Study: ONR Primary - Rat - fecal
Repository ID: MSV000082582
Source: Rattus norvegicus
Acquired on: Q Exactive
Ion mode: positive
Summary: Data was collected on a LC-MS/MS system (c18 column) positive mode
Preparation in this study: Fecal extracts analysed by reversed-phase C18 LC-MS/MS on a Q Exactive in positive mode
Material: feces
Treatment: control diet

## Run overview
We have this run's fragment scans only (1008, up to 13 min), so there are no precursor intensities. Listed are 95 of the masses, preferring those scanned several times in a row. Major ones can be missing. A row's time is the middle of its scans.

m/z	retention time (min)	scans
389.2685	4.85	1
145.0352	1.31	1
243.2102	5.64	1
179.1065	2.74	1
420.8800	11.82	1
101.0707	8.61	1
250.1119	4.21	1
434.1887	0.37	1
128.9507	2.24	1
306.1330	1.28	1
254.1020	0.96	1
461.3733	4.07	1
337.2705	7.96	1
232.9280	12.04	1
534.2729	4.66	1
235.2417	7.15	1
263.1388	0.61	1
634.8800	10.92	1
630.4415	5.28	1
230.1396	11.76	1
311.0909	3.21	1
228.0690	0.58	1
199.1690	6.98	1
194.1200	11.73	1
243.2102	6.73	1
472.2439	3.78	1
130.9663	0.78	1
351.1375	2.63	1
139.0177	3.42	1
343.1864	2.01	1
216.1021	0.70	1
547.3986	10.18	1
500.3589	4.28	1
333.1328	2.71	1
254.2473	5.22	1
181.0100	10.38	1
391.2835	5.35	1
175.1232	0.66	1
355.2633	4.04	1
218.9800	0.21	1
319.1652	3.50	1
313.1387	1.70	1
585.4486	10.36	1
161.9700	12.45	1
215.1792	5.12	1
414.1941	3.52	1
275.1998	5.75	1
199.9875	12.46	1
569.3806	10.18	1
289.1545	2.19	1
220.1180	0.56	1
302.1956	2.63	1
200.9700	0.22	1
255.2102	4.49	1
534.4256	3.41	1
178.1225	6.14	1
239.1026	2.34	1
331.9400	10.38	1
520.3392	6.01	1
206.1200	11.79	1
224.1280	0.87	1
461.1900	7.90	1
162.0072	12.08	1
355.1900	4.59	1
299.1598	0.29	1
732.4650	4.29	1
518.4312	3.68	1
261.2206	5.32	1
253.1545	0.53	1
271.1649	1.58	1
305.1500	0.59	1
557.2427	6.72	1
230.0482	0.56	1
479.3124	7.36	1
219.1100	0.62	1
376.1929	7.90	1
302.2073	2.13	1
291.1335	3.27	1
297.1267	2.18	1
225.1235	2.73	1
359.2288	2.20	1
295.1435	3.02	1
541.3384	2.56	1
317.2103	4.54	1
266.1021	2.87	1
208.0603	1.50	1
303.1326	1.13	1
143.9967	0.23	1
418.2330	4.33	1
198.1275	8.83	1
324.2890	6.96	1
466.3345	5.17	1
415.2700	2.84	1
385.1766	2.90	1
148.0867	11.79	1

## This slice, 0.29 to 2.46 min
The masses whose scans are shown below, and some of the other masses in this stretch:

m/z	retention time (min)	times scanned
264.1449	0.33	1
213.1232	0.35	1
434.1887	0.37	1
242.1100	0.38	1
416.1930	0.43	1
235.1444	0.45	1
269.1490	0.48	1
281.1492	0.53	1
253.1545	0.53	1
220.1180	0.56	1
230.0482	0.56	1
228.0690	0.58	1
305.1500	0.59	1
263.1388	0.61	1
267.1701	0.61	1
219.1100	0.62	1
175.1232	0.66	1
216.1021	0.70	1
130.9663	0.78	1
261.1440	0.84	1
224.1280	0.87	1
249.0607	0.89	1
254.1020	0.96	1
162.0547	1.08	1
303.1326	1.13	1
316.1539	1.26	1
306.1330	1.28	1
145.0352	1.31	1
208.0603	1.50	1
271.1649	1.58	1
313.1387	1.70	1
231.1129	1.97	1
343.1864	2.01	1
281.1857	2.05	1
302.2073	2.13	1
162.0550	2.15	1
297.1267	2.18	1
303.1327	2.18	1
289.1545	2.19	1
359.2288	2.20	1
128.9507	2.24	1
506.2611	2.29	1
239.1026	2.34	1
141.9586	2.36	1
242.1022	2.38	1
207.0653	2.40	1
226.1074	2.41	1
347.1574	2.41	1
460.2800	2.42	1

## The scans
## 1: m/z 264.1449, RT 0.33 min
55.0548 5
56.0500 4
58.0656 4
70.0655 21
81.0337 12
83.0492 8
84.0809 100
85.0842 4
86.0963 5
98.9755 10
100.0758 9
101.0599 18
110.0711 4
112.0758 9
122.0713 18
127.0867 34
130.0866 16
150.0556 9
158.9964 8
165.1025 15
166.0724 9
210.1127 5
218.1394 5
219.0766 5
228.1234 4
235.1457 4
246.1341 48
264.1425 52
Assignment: Losses from the precursor: H2O to 246.1341. Ranked ion formulas (unconfirmed): C12H18N5O2+ 0.64. If right, neutral C12H17N5O2, [M+H]+. Under C12H18N5O2+: fragments: 246.1341 C12H16N5O+, 228.1234 C12H14N5+, 218.1394 C11H16N5+, 166.0724 C6H8N5O+, 165.1025 C9H13N2O+, 150.0556 C8H8NO2+, 130.0866 C6H12NO2+, 127.0867 C6H11N2O+, 122.0713 C6H8N3+, 112.0758 C6H10NO+, 110.0711 C5H8N3+, 101.0599 C5H9O2+, 100.0758 C5H10NO+, 86.0963 C5H12N+, 84.0809 C5H10N+, 83.0492 C5H7O+, 81.0337 C5H5O+, 70.0655 C4H8N+, 58.0656 C3H8N+, 56.0500 C3H6N+, 55.0548 C4H7+.

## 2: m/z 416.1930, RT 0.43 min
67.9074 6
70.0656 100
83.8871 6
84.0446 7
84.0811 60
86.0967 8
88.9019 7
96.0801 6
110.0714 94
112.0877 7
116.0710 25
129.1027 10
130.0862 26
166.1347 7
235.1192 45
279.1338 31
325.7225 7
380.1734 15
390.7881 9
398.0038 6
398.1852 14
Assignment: [M+H]+ of C20H25N5O5; probably NC(Cc1cnc[nH]1)C(=O)N1CCCC1C(=O)NC(Cc1ccc(O)cc1)C(=O)O or a near isomer. (p = 0.73).
Fragment ions:
- 380.1734 C20H22N5O3+ loss of 2 H2O
- 279.1338 C14H19N2O4+
- 235.1192 C11H15N4O2+
- 166.1347 C9H16N3+
- 130.0862 C6H12NO2+
- 129.1027 C6H13N2O+
- 116.0710 C5H10NO2+
- 112.0877 C5H10N3+
- 110.0714 C5H8N3+
- 96.0801 C6H10N+
- 86.0967 C5H12N+
- 84.0811 C5H10N+
- 84.0446 C4H6NO+
- 70.0656 C4H8N+

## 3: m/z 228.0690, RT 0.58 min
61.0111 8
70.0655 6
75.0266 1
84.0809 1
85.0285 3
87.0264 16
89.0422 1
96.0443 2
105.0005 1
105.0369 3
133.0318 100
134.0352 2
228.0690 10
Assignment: Best ion formula, uncertain: C10H14NO3S+. (p = 0.70).
Fragment ions:
- 228.0690 C10H14NO3S+ (precursor)
- 133.0318 C5H9O2S+ loss of C5H5NO
- 87.0264 C4H7S+
- 70.0655 C4H8N+
- 61.0111 C2H5S+
Possible structures for C10H14NO3S [M]+ (probability):
- CSCCC(C(=O)O)[n+]1cccc(O)c1 (in silico) (0.17)
- not listed (0.83)

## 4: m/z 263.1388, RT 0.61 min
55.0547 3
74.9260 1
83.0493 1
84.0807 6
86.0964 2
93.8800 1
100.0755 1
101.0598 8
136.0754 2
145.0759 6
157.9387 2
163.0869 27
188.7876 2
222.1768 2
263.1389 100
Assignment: Ion formula C14H19N2O3+; adduct and structure open. (p = 0.97).
Fragment ions:
- 263.1389 C14H19N2O3+ (precursor)
- 163.0869 C9H11N2O+
- 145.0759 C9H9N2+
- 136.0754 C8H10NO+
- 101.0598 C5H9O2+
- 100.0755 C5H10NO+
- 86.0964 C5H12N+
- 84.0807 C5H10N+
- 83.0493 C5H7O+
- 55.0547 C4H7+

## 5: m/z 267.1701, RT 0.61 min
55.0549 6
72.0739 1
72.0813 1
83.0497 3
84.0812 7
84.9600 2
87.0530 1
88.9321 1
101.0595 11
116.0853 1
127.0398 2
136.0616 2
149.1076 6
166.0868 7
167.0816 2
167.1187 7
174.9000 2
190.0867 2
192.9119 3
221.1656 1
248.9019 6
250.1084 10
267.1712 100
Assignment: Best ion formula, uncertain: C14H23N2O3+. (p = 0.70).
Fragment ions:
- 267.1712 C14H23N2O3+ (precursor)
- 221.1656 C13H21N2O+ loss of CH2O2
- 190.0867 C11H12NO2+
- 167.1187 C9H15N2O+
- 167.0816 C8H11N2O2+
- 166.0868 C9H12NO2+
- 149.1076 C9H13N2+
- 127.0398 C6H7O3+
- 101.0595 C5H9O2+
- 84.0812 C5H10N+
- 83.0497 C5H7O+
- 72.0813 C4H10N+
- 55.0549 C4H7+

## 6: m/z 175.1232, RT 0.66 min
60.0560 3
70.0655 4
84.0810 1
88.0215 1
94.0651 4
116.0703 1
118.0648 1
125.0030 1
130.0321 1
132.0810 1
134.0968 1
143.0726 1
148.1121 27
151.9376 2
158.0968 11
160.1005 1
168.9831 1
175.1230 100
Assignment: Ion formula C11H15N2+; adduct and structure open. (p = 0.97).
Fragment ions:
- 175.1230 C11H15N2+ (precursor)
- 158.0968 C11H12N+ loss of NH3
- 148.1121 C10H14N+ loss of HCN
- 132.0810 C9H10N+ loss of C2H5N
- 94.0651 C6H8N+ loss of C5H7N
- 84.0810 C5H10N+ loss of C6H5N
- 70.0655 C4H8N+

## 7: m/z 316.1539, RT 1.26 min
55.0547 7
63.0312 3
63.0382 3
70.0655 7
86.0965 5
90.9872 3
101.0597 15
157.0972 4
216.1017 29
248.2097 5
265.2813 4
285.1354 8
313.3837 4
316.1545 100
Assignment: Ion formula C18H22NO4+; adduct and structure open. (p = 0.99).
Fragment ions:
- 316.1545 C18H22NO4+ (precursor)
- 285.1354 C17H19NO3+•
- 216.1017 C13H14NO2+
- 101.0597 C5H9O2+
- 86.0965 C5H12N+
- 70.0655 C4H8N+
- 55.0547 C4H7+

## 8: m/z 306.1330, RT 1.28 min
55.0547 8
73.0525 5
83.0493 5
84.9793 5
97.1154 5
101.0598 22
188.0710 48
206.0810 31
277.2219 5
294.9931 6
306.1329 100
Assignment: Best ion formula, uncertain: C16H20NO5+. (p = 0.74).
Fragment ions:
- 306.1329 C16H20NO5+ (precursor)
- 206.0810 C11H12NO3+
- 188.0710 C11H10NO2+
- 101.0598 C5H9O2+
- 83.0493 C5H7O+
- 55.0547 C4H7+

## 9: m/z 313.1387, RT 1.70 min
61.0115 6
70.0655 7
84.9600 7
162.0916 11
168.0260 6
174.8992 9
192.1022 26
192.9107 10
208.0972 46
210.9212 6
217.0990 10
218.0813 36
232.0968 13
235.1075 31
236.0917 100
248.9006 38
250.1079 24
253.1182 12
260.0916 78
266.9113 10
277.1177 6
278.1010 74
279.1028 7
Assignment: Ion formula C14H21N2O6+; adduct and structure open. (p = 0.94).
Fragment ions:
- 278.1010 C14H16NO5+ loss of H2O + NH3
- 277.1177 C14H17N2O4+ loss of 2 H2O
- 260.0916 C14H14NO4+ loss of 2 H2O + NH3
- 253.1182 C12H17N2O4+ loss of C2H4O2
- 250.1079 C13H16NO4+ loss of CH5NO2
- 236.0917 C12H14NO4+ loss of C2H7NO2
- 235.1075 C12H15N2O3+ loss of C2H6O3
- 232.0968 C13H14NO3+
- 218.0813 C12H12NO3+
- 208.0972 C11H14NO3+
- 192.1022 C11H14NO2+
- 162.0916 C10H12NO+
- 70.0655 C4H8N+

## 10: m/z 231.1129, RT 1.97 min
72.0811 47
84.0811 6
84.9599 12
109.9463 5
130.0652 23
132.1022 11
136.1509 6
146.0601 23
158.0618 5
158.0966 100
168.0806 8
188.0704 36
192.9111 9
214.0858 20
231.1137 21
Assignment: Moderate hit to Tetrahydroharman-3-carboxylic acid, CC1NC(C(=O)O)Cc2c1[nH]c1ccccc21; C13H14N2O2 as [M+H]+. The formula is firmer than the structure. (Alkaloids and derivatives / Harmala alkaloids).
Fragment ions:
- 231.1137 C13H15N2O2+ (precursor)
- 214.0858 C13H12NO2+ loss of NH3
- 188.0704 C11H10NO2+ loss of C2H5N
- 168.0806 C12H10N+ loss of CH5NO2
- 158.0966 C11H12N+ loss of C2H3NO2
- 146.0601 C9H8NO+ loss of C4H7NO
- 130.0652 C9H8N+

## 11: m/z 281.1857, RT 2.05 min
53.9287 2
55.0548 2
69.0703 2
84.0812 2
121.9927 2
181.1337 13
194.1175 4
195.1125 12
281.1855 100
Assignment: Ion formula C15H25N2O3+; adduct and structure open. (p = 0.99).
Fragment ions:
- 281.1855 C15H25N2O3+ (precursor)
- 195.1125 C10H15N2O2+ loss of C5H10O
- 194.1175 C11H16NO2+ loss of C4H9NO
- 181.1337 C10H17N2O+
- 84.0812 C5H10N+
- 69.0703 C5H9+
- 55.0548 C4H7+

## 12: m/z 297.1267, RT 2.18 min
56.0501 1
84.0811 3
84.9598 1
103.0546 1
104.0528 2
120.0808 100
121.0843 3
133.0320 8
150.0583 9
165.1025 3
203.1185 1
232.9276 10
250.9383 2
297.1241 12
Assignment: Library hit: H-Phe-Met-OH; C14H20N2O3S; [M+H]+; CSCCC(NC(=O)C(N)Cc1ccccc1)C(=O)O. Belongs to Organic acids and derivatives > Carboxylic acids and derivatives.
Fragment ions:
- 297.1241 C14H21N2O3S+ (precursor)
- 203.1185 C12H15N2O+ loss of C2H6O2S
- 150.0583 C5H12NO2S+
- 133.0320 C5H9O2S+
- 120.0808 C8H10N+ phenylalanine immonium
- 104.0528 C4H10NS+
- 103.0546 C8H7+
- 84.0811 C5H10N+
- 56.0501 C3H6N+

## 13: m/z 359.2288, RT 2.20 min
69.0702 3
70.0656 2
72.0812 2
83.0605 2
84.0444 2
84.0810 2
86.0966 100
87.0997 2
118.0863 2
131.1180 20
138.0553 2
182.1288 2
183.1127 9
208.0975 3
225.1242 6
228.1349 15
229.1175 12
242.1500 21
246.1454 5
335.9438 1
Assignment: C16H31N4O5+; most likely C16H30N4O5 as [M+H]+. No structure assigned. (p = 1.00). Class: Carboxylic acids and derivatives.
Fragment ions:
- 246.1454 C10H20N3O4+
- 242.1500 C11H20N3O3+
- 229.1175 C10H17N2O4+
- 228.1349 C10H18N3O3+
- 225.1242 C11H17N2O3+
- 183.1127 C9H15N2O2+
- 131.1180 C6H15N2O+
- 86.0966 C5H12N+
Possible structures for C16H30N4O5 [M+H]+ (probability):
- Ile-Gln-Val, CCC(C)C(N)C(=O)NC(CCC(N)=O)C(=O)NC(C(=O)O)C(C)C (0.19)
- Leu-Gln-Val, CC(C)CC(N)C(=O)NC(CCC(N)=O)C(=O)NC(C(=O)O)C(C)C (0.11)
- not listed (0.70)

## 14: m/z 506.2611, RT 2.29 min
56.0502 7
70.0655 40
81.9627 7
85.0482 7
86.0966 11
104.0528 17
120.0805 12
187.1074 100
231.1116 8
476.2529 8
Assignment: Best ion formula, uncertain: C22H37N5NaO7+. Another ion of the same compound would help confirm this. (p = 0.71).
Fragment ions:
- 187.1074 C8H15N2O3+
- 120.0805 C8H10N+
- 86.0966 C5H12N+
- 70.0655 C4H8N+
- 56.0502 C3H6N+

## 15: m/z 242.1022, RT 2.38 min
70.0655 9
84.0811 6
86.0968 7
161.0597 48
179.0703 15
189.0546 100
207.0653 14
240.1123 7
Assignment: Ion formula C11H16NO5+; adduct and structure open. (p = 1.00).
Fragment ions:
- 207.0653 C11H11O4+ loss of H2O + NH3
- 189.0546 C11H9O3+ loss of 2 H2O + NH3
- 179.0703 C10H11O3+ loss of CH5NO2
- 161.0597 C10H9O2+

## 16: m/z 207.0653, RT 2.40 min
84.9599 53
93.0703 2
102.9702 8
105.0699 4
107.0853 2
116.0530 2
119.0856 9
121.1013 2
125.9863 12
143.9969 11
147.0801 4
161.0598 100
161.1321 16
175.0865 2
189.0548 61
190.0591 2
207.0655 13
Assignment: C11H11O4+; most likely C11H10O4 as [M+H]+. No structure assigned. (p = 0.86).
Fragment ions:
- 207.0655 C11H11O4+ (precursor)
- 189.0548 C11H9O3+ loss of H2O
- 161.0598 C10H9O2+ loss of CH2O2
- 119.0856 C9H11+ loss of C2O4
- 105.0699 C8H9+

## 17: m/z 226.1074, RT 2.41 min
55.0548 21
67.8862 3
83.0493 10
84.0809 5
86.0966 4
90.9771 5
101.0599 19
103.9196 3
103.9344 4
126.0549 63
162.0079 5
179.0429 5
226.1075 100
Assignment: Best ion formula, uncertain: C11H16NO4+. (p = 0.63).
Fragment ions:
- 226.1075 C11H16NO4+ (precursor)
- 126.0549 C6H8NO2+
- 101.0599 C5H9O2+
- 86.0966 C5H12N+
- 84.0809 C5H10N+
- 83.0493 C5H7O+
- 55.0548 C4H7+
Possible structures for C11H15NO4 [M+H]+ (probability):
- 5-(3-hydroxy-2-methyl-4-oxo-1-pyridinyl)pentanoic acid, Cc1c(O)c(=O)ccn1CCCCC(=O)O (0.35)
- not listed (0.65)

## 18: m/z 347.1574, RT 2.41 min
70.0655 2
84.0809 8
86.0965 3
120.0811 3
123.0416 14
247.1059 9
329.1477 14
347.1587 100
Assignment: Best ion formula, uncertain: C16H24N2NaO5+. Another ion of the same compound would help confirm this. (p = 0.90).
Fragment ions:
- 347.1587 C16H24N2NaO5+ (precursor)
- 329.1477 C16H22N2NaO4+ loss of H2O
- 247.1059 C11H16N2NaO3+
- 123.0416 C5H8NaO2+
- 120.0811 C8H10N+
- 86.0965 C5H12N+
- 84.0809 C5H10N+
- 70.0655 C4H8N+

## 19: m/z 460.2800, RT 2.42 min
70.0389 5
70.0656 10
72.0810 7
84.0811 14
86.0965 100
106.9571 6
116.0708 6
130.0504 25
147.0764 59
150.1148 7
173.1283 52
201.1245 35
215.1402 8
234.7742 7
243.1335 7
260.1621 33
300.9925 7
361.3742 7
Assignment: By mass alone: 147.0764 C5H11N2O3+, 130.0504 C5H8NO3+, 116.0708 C5H10NO2+, 86.0965 C5H12N+, 84.0811 C5H10N+, 72.0810 C4H10N+, 70.0656 C4H8N+. Ranked ion formulas (unconfirmed): C25H38N3O5+ 0.39.

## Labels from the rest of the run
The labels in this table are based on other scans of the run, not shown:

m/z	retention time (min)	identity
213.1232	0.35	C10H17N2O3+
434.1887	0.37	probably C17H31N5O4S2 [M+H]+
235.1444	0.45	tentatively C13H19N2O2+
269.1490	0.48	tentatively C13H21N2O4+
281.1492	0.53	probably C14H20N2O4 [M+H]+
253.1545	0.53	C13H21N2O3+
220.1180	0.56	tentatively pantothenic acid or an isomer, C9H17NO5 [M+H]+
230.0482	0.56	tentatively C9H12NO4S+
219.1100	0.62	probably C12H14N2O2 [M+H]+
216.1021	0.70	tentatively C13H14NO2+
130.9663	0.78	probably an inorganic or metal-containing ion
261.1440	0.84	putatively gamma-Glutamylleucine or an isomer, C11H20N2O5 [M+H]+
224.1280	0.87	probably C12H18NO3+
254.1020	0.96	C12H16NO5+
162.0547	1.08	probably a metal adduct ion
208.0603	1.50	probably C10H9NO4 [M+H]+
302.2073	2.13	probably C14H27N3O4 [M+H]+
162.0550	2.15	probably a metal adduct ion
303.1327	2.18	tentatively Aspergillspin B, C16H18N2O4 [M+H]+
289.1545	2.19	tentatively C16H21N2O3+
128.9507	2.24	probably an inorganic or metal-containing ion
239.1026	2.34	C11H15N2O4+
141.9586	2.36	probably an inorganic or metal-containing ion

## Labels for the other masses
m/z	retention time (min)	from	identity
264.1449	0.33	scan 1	unknown
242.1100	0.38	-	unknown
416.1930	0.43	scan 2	likely NC(Cc1cnc[nH]1)C(=O)N1CCCC1C(=O)NC(Cc1ccc(O)cc1)C(=O)O or an isomer, C20H25N5O5 [M+H]+
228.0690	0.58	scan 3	tentatively C10H14NO3S+
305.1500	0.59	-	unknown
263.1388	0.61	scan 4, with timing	probably [M+H-H2O]+ of the molecule that gives 281.1492 (C14H20N2O4)
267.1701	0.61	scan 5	tentatively C14H23N2O3+
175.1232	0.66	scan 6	C11H15N2+
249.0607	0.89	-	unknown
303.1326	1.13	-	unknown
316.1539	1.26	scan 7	C18H22NO4+
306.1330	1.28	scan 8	tentatively C16H20NO5+
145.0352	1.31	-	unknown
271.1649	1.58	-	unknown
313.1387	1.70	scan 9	C14H21N2O6+
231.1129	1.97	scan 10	tentatively Tetrahydroharman-3-carboxylic acid or an isomer, C13H14N2O2 [M+H]+
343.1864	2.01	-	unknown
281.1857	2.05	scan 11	C15H25N2O3+
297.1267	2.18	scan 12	putatively H-Phe-Met-OH, C14H20N2O3S [M+H]+
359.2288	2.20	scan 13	probably C16H30N4O5 [M+H]+
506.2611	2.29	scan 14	tentatively C22H37N5NaO7+
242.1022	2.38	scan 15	C11H16NO5+
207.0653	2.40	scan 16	probably C11H10O4 [M+H]+
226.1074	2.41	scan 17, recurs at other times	tentatively C11H16NO4+ (perhaps background, or a peak's tail)
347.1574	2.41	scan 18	tentatively C16H24N2NaO5+
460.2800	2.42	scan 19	unknown

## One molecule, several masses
- At 0.53 min, 2 masses probably come from one molecule, C14H20N2O4: 281.1492 [M+H]+ and 263.1388 [M+H-H2O]+.